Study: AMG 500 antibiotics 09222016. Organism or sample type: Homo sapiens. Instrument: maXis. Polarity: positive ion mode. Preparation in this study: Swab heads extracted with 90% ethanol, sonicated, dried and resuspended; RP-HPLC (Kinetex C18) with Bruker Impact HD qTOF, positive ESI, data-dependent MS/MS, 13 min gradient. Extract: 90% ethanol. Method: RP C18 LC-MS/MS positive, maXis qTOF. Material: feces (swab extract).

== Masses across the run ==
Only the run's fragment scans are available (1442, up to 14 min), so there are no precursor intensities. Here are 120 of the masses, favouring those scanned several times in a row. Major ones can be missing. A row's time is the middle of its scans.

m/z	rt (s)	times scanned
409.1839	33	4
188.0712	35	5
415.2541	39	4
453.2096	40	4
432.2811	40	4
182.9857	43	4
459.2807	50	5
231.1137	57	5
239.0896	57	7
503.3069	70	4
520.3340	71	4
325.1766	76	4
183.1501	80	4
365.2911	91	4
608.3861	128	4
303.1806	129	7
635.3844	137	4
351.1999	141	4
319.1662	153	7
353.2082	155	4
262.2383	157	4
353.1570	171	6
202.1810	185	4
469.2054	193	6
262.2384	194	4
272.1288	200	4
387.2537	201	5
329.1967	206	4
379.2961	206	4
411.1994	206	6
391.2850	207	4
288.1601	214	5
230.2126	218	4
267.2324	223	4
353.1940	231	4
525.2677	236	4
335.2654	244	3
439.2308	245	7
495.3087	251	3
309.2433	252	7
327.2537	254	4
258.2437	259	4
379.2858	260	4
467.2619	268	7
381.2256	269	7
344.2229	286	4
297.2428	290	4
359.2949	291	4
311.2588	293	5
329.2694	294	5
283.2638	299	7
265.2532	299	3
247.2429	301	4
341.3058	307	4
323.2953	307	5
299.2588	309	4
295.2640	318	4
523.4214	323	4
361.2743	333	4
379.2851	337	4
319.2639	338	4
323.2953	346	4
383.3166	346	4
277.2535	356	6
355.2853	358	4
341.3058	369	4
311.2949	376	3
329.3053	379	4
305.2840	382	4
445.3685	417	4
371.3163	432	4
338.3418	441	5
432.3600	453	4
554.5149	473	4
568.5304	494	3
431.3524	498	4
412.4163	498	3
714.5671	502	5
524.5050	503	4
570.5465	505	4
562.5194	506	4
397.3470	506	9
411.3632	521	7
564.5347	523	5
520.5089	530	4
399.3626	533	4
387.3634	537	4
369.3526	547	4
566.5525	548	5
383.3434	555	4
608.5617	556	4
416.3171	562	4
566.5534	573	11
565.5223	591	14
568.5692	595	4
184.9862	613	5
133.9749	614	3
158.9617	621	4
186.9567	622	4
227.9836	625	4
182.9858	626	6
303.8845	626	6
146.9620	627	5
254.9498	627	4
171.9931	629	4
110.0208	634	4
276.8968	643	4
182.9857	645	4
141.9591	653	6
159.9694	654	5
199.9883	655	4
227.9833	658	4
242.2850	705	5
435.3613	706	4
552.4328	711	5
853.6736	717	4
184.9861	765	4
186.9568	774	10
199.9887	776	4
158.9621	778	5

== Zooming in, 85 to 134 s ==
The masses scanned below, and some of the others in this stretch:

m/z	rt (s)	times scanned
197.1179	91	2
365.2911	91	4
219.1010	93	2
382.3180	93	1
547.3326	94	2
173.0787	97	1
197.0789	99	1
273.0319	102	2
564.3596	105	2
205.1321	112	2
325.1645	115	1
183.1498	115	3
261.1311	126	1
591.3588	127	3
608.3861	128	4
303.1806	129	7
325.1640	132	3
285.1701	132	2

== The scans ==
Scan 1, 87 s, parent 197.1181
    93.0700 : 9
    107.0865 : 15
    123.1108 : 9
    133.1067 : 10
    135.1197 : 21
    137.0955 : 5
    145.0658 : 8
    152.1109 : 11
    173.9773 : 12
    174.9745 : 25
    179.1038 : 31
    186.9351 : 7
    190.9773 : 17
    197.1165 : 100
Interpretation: Ion C11H17O3+, likely [M+H]+ of C11H16O3; structure open.

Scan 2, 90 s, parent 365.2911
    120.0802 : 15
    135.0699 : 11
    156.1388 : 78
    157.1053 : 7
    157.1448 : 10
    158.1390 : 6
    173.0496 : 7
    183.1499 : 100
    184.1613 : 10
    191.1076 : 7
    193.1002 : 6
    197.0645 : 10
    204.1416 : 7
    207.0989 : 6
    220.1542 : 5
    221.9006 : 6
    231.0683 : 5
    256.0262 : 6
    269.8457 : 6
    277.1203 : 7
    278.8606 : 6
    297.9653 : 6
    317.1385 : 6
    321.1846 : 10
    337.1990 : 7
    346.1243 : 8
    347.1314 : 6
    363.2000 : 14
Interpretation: The ion is C20H37N4O2+. This scan alone may not settle the call. Estimated probability 0.92.
Peak assignments:
  191.1076 = C12H15O2+
  183.1499 = C10H19N2O+
  156.1388 = C9H18NO+
  120.0802 = C8H10N+

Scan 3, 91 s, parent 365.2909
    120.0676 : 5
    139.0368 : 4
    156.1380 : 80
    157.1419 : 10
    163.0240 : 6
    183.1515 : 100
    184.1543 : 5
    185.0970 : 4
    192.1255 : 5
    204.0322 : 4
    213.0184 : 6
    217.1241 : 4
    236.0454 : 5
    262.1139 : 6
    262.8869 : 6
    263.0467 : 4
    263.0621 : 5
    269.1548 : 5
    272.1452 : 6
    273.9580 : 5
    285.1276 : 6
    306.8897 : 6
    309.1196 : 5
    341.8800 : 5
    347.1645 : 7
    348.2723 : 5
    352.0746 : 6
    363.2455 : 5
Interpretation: The ion is C20H37N4O2+. This scan alone may not settle the call. Some main peaks are unassigned, so the spectrum may be mixed.

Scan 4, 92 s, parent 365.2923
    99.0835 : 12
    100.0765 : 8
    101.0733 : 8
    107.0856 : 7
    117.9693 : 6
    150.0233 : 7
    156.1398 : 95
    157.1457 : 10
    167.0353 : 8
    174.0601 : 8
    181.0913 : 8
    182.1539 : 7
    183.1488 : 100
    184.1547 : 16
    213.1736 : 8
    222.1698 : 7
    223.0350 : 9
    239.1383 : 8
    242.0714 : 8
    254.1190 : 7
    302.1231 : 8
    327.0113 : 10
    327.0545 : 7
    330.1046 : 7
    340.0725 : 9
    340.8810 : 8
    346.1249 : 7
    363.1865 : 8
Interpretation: The ion is C20H37N4O2+. This scan alone may not settle the call. Some main peaks are unassigned, so the spectrum may be mixed.

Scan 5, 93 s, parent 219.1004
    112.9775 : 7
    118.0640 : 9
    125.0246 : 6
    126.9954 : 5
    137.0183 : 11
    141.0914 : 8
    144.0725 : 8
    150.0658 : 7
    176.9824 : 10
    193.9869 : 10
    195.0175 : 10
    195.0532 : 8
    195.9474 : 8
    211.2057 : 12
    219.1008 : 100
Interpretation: Elutes with scan 1, and the two masses fit one molecule, C11H16O3, as [M+H]+ there and [M+Na]+ here. That would make the ion C11H16NaO3+.

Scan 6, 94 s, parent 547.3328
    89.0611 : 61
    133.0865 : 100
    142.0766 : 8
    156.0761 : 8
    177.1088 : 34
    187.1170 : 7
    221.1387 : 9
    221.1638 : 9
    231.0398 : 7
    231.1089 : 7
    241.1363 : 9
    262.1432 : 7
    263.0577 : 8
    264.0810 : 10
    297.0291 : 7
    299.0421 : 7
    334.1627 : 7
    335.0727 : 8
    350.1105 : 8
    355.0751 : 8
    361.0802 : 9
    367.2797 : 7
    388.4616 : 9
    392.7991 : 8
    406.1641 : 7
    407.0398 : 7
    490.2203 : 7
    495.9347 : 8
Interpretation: [M+H]+ of C24H50O13, probably dodecaethylene glycol, OCCOCCOCCOCCOCCOCCOCCOCCOCCOCCOCCOCCO. Estimated probability 0.83. Likely class: Organooxygen compounds.
Peak assignments:
  221.1387 = C10H21O5+ from *CCOCCOCCOCCOCCO
  133.0865 = C6H13O3+ from *CCOCCOCCO
Chance of each structure for C24H50O13 [M+H]+:
  dodecaethylene glycol, OCCOCCOCCOCCOCCOCCOCCOCCOCCOCCOCCOCCO 0.83
  OCCOCCOCCOCCOCCOCCCCOCCOCCOCCOCCOCCOO 0.03
  none of these 0.14

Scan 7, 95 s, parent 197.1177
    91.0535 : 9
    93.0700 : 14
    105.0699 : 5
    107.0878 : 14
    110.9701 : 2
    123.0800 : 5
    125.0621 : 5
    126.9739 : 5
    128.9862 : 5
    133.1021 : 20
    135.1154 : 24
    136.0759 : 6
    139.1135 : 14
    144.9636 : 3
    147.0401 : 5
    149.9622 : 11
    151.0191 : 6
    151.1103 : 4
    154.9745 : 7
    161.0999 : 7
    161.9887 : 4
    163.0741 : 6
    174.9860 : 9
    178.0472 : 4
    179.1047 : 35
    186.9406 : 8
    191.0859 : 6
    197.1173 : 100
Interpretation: The ion is C11H17O3+.

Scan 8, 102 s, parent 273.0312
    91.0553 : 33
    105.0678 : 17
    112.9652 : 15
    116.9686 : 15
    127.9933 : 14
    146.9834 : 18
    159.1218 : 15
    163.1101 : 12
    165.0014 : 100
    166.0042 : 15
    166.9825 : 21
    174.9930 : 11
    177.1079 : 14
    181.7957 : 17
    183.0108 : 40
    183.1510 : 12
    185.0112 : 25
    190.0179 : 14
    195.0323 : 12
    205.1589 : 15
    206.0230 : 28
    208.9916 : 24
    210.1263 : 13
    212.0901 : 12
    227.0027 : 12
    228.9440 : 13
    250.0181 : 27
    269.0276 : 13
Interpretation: Fragments with one fitting formula: 91.0553 C7H7+. Often a marker: 91.0553 (benzyl or tropylium); isomers are possible.

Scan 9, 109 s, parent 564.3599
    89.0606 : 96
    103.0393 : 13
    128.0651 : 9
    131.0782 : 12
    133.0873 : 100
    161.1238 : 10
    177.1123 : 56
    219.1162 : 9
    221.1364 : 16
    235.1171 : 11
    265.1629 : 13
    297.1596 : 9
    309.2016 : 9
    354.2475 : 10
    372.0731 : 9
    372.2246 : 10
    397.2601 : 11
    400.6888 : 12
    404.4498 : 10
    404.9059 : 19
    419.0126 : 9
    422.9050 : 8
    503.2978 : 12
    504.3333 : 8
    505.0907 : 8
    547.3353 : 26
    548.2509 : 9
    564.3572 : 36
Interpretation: [M+NH4]+ of C24H50O13, probably dodecaethylene glycol, OCCOCCOCCOCCOCCOCCOCCOCCOCCOCCOCCOCCO. Estimated probability 0.83. Likely class: Organooxygen compounds.
Peak assignments:
  564.3572 = C24H54NO13+ precursor
  547.3353 = C24H51O13+ (NH3 lost)
  372.2246 = C15H34NO9+
  354.2475 = C16H36NO7+
  235.1171 = C10H19O6+
  219.1162 = C17H15+
  177.1123 = C8H17O4+ from *CCOCCOCCOCCO
  133.0873 = C6H13O3+ from *CCOCCOCCO
  103.0393 = C4H7O3+
  89.0606 = C4H9O2+ from *CCOCCO
Chance of each structure for C24H50O13 [M+NH4]+:
  dodecaethylene glycol, OCCOCCOCCOCCOCCOCCOCCOCCOCCOCCOCCOCCO 0.83
  COC(COCCOCCOCCOCCOCCOCCOCCOCCOCCOCCO)OC 0.03
  none of these 0.14

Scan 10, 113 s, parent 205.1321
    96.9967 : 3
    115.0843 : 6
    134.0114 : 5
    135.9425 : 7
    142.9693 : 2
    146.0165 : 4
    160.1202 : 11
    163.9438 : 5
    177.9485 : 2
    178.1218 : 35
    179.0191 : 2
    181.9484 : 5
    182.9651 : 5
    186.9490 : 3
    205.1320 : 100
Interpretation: The ion is C10H18N2NaO+. This scan alone may not settle the call.

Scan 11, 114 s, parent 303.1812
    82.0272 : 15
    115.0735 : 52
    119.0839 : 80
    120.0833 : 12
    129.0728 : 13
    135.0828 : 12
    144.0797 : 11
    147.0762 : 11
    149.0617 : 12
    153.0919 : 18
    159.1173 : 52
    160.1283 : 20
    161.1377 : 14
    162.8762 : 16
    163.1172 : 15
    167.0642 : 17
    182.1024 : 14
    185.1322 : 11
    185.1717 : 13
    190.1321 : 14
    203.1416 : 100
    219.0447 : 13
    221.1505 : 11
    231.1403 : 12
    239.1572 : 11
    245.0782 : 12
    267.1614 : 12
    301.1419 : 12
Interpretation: Ion formula probably C15H27O6+. This scan alone may not settle the call. Some main peaks are unassigned, so the spectrum may be mixed.

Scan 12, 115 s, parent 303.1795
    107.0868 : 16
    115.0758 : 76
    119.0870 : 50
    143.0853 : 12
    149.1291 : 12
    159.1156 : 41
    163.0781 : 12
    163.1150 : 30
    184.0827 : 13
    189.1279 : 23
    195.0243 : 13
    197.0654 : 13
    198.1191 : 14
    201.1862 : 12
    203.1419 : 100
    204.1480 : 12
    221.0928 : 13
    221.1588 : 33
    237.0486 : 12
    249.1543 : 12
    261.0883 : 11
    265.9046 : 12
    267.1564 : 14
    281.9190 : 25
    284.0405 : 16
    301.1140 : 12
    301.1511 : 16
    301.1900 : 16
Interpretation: Ion formula probably C15H27O6+. This scan alone may not settle the call.

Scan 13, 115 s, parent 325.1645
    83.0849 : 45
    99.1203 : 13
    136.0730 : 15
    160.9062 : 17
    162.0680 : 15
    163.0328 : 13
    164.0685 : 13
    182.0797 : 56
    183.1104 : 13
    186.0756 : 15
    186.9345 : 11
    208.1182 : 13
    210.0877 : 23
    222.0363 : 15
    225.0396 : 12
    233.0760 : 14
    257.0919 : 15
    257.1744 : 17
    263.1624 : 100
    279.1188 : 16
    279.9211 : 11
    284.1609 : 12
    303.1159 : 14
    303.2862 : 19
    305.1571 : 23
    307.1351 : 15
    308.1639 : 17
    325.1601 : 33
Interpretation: Ion formula probably C15H26NaO6+. Another ion of the same compound would help confirm this.

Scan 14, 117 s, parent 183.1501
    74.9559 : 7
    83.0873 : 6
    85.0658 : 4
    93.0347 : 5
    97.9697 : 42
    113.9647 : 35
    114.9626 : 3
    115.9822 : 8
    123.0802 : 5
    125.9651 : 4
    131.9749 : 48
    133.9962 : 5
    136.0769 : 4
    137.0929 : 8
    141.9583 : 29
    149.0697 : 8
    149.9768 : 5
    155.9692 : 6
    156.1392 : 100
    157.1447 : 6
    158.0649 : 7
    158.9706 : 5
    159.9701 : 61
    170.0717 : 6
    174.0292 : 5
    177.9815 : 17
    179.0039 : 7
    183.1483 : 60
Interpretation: Ion C10H19N2O+, likely [M+H]+ of C10H18N2O; structure open. Some main peaks are unassigned, so the spectrum may be mixed.

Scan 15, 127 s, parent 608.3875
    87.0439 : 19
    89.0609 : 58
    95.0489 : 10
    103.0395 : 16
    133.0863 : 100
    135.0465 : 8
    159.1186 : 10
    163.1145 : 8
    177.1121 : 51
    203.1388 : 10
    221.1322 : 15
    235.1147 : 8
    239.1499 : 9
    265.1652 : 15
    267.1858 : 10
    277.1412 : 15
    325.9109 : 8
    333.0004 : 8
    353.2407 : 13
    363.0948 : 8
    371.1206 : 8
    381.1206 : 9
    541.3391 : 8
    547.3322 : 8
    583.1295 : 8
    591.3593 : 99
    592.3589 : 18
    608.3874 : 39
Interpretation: [M+NH4]+ of C26H54O14, probably HO-PEG13-OH, OCCOCCOCCOCCOCCOCCOCCOCCOCCOCCOCCOCCOCCO. Estimated probability 0.83. Likely class: Organooxygen compounds.
Peak assignments:
  608.3874 = C26H58NO14+ precursor
  592.3589 = C25H54NO14+ (CH4 lost)
  591.3593 = C26H55O14+ (NH3 lost)
  547.3322 = C24H51O13+ from *OCCOCCOCCOCCOCCOCCOCCOCCOCCOCCOCCOCCO
  265.1652 = C12H25O6+ from *CCOCCOCCOCCOCCOCCO
  239.1499 = C10H23O6+ from *OCCOCCOCCOCCOCCO
  221.1322 = C17H17+
  177.1121 = C8H17O4+ from *CCOCCOCCOCCO
  133.0863 = C6H13O3+ from *CCOCCOCCO
  103.0395 = C4H7O3+
  95.0489 = C6H7O+
  89.0609 = C4H9O2+ from *CCOCCO
  87.0439 = C4H7O2+
Chance of each structure for C26H54O14 [M+NH4]+:
  HO-PEG13-OH, OCCOCCOCCOCCOCCOCCOCCOCCOCCOCCOCCOCCOCCO 0.83
  none of these 0.17

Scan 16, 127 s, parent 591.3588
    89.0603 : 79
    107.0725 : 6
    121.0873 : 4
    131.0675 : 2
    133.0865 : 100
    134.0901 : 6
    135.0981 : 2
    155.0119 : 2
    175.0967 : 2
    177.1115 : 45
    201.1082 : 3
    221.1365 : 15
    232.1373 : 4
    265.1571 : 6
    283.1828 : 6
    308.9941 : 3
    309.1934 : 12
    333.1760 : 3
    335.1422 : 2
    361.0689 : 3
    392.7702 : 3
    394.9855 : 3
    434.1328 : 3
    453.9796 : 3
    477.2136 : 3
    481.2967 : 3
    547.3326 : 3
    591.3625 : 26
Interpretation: Elutes with scan 15, and the two masses fit one molecule, C26H54O14, as [M+NH4]+ there and [M+H]+ here. [M+H]+ of C26H54O14, probably HO-PEG13-OH, OCCOCCOCCOCCOCCOCCOCCOCCOCCOCCOCCOCCOCCO. Estimated probability 0.78. Likely class: Organooxygen compounds. This scan alone may not settle the call.
Peak assignments:
  591.3625 = C26H55O14+ precursor
  309.1934 = C14H29O7+ from *CCOCCOCCOCCOCCOCCOCCO
  133.0865 = C6H13O3+ from *CCOCCOCCO
  121.0873 = C5H13O3+ from *COCCOCCO
  89.0603 = C4H9O2+ from *CCOCCO
Chance of each structure for C26H54O14 [M+H]+:
  HO-PEG13-OH, OCCOCCOCCOCCOCCOCCOCCOCCOCCOCCOCCOCCOCCO 0.78
  none of these 0.22

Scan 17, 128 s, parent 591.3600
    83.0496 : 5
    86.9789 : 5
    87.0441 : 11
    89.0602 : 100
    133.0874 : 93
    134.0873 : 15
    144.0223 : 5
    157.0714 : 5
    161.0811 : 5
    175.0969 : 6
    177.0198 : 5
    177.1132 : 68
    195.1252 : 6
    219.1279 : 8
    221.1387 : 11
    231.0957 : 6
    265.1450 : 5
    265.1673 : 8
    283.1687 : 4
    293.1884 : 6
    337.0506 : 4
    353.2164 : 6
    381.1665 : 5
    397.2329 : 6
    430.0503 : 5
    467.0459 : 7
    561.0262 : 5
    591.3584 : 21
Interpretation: Elutes with scan 15, and the two masses fit one molecule, C26H54O14, as [M+NH4]+ there and [M+H]+ here. [M+H]+ of C26H54O14, probably HO-PEG13-OH, OCCOCCOCCOCCOCCOCCOCCOCCOCCOCCOCCOCCOCCO. Estimated probability 0.88. Likely class: Organooxygen compounds.
Peak assignments:
  591.3584 = C26H55O14+ precursor
  353.2164 = C16H33O8+ from *CCOCCOCCOCCOCCOCCOCCOCCO
  283.1687 = C19H23O2+
  265.1450 = C15H21O4+
  221.1387 = C10H21O5+ from *CCOCCOCCOCCOCCO
  177.1132 = C8H17O4+ from *CCOCCOCCOCCO
  177.0198 = C9H5O4+
  175.0969 = C8H15O4+
  161.0811 = C7H13O4+
  89.0602 = C4H9O2+ from *CCOCCO
  87.0441 = C4H7O2+
  83.0496 = C5H7O+
Chance of each structure for C26H54O14 [M+H]+:
  HO-PEG13-OH, OCCOCCOCCOCCOCCOCCOCCOCCOCCOCCOCCOCCOCCO 0.88
  none of these 0.12

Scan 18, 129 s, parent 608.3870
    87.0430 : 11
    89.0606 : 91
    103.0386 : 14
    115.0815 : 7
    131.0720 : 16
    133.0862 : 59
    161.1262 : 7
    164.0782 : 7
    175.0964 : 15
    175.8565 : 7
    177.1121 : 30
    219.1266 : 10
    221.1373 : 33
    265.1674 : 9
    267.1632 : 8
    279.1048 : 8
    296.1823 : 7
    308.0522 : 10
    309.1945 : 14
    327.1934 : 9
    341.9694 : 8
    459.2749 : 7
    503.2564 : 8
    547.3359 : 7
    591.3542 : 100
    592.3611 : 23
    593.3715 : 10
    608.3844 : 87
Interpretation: The ion is C26H58NO14+. Estimated probability 1.00. Likely class: Organooxygen compounds.
Peak assignments:
  608.3844 = C26H58NO14+ precursor
  547.3359 = C24H51O13+ (C2H7NO lost)
  309.1945 = C17H27NO4+•
  177.1121 = C8H17O4+
  175.0964 = C8H15O4+
  133.0862 = C6H13O3+
  103.0386 = C4H7O3+
  89.0606 = C4H9O2+

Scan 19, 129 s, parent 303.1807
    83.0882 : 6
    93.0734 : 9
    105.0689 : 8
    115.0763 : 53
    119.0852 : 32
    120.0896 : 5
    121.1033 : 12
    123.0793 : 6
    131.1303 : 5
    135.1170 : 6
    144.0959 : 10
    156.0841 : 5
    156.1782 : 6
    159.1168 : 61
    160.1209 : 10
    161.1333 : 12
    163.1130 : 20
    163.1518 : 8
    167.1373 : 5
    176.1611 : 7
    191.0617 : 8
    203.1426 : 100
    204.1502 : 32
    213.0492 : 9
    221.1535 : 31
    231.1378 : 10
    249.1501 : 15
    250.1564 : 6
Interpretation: Ion C15H27O6+, likely [M+H]+ of C15H26O6; structure open. Estimated probability 0.82. Likely class: Prenol lipids.
Peak assignments:
  249.1501 = C15H21O3+ (3 H2O lost)
  231.1378 = C15H19O2+
  221.1535 = C14H21O2+
  204.1502 = C14H20O+•
  203.1426 = C14H19O+
  163.1130 = C11H15O+
  161.1333 = C12H17+
  159.1168 = C12H15+
  135.1170 = C10H15+
  119.0852 = C9H11+
  115.0763 = C6H11O2+

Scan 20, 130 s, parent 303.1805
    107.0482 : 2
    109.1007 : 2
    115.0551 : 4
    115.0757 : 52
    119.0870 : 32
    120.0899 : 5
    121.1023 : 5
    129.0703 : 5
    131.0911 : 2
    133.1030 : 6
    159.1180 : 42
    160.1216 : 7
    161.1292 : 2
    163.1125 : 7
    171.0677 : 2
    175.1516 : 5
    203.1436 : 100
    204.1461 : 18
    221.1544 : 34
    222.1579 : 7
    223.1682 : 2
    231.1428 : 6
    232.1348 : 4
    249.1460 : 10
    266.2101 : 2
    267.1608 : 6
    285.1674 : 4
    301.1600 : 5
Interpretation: Ion C15H27O6+, likely [M+H]+ of C15H26O6; structure open. Estimated probability 0.85. Likely class: Prenol lipids.
Peak assignments:
  267.1608 = C15H23O4+ (2 H2O lost)
  221.1544 = C14H21O2+
  203.1436 = C14H19O+
  163.1125 = C11H15O+
  159.1180 = C12H15+
  129.0703 = C10H9+
  121.1023 = C9H13+
  115.0757 = C6H11O2+

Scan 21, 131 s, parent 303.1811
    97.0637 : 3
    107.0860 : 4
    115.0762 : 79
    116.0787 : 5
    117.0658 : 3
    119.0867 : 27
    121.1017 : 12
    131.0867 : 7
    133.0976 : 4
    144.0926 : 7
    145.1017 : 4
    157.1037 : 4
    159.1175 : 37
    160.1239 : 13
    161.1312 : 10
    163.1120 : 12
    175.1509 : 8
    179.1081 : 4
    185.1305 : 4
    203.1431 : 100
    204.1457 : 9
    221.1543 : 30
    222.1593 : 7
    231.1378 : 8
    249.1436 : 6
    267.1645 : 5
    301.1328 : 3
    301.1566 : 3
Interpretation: Ion C15H27O6+, likely [M+H]+ of C15H26O6; structure open. Estimated probability 0.73.
Peak assignments:
  231.1378 = C15H19O2+
  221.1543 = C14H21O2+
  203.1431 = C14H19O+
  163.1120 = C11H15O+
  159.1175 = C12H15+
  145.1017 = C11H13+
  131.0867 = C10H11+
  121.1017 = C9H13+
  119.0867 = C9H11+
  115.0762 = C6H11O2+
  107.0860 = C8H11+

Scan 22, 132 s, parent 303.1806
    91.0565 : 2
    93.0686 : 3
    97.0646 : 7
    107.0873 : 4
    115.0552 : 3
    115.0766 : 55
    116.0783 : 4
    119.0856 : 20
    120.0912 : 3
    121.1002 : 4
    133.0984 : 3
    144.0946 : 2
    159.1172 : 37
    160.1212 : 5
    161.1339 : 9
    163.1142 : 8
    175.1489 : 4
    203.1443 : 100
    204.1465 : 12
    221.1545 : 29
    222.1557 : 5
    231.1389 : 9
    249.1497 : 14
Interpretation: Ion C15H27O6+, likely [M+H]+ of C15H26O6; structure open. Estimated probability 0.73.
Peak assignments:
  249.1497 = C15H21O3+ (3 H2O lost)
  231.1389 = C15H19O2+
  221.1545 = C14H21O2+
  203.1443 = C14H19O+
  161.1339 = C12H17+
  159.1172 = C12H15+
  119.0856 = C9H11+
  115.0766 = C6H11O2+
  97.0646 = C6H9O+

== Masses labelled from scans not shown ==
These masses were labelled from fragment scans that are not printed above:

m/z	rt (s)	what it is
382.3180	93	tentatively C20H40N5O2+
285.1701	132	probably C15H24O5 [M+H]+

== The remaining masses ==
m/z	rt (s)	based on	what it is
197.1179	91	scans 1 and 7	probably C11H16O3 [M+H]+
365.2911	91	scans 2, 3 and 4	probably C20H37N4O2+
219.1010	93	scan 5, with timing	probably [M+Na]+ of the molecule that gives 197.1179 (C11H16O3)
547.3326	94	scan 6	likely dodecaethylene glycol, C24H50O13 [M+H]+, usually a lab contaminant
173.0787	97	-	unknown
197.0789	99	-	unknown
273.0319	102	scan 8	unknown
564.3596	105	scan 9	likely dodecaethylene glycol, C24H50O13 [M+NH4]+, usually a lab contaminant
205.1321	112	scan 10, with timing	probably [M+Na]+ of the molecule that gives 183.1498 (C10H18N2O)
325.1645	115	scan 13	tentatively C15H26NaO6+
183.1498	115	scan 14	probably C10H18N2O [M+H]+ (the spectrum may be mixed)
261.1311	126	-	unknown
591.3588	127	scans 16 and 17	likely HO-PEG13-OH, C26H54O14 [M+H]+, usually a lab contaminant
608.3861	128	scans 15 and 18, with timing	probably [M+NH4]+ of the molecule that gives 591.3588 (likely HO-PEG13-OH), usually a lab contaminant
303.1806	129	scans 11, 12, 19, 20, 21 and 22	probably C15H26O6 [M+H]+
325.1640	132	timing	probably [M+Na]+ of the molecule that gives 303.1806 (C15H26O6)

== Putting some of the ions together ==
- At 91 s, 2 masses probably come from one molecule, C11H16O3: 197.1179 [M+H]+ and 219.1010 [M+Na]+.
- At 115 s, 2 masses probably come from one molecule, C10H18N2O: 183.1498 [M+H]+ and 205.1321 [M+Na]+.
- At 127 s, 2 masses probably come from one molecule, likely HO-PEG13-OH (C26H54O14), usually a lab contaminant: 591.3588 [M+H]+ and 608.3861 [M+NH4]+.
- At 129 s, 2 masses probably come from one molecule, C15H26O6: 303.1806 [M+H]+ and 325.1640 [M+Na]+.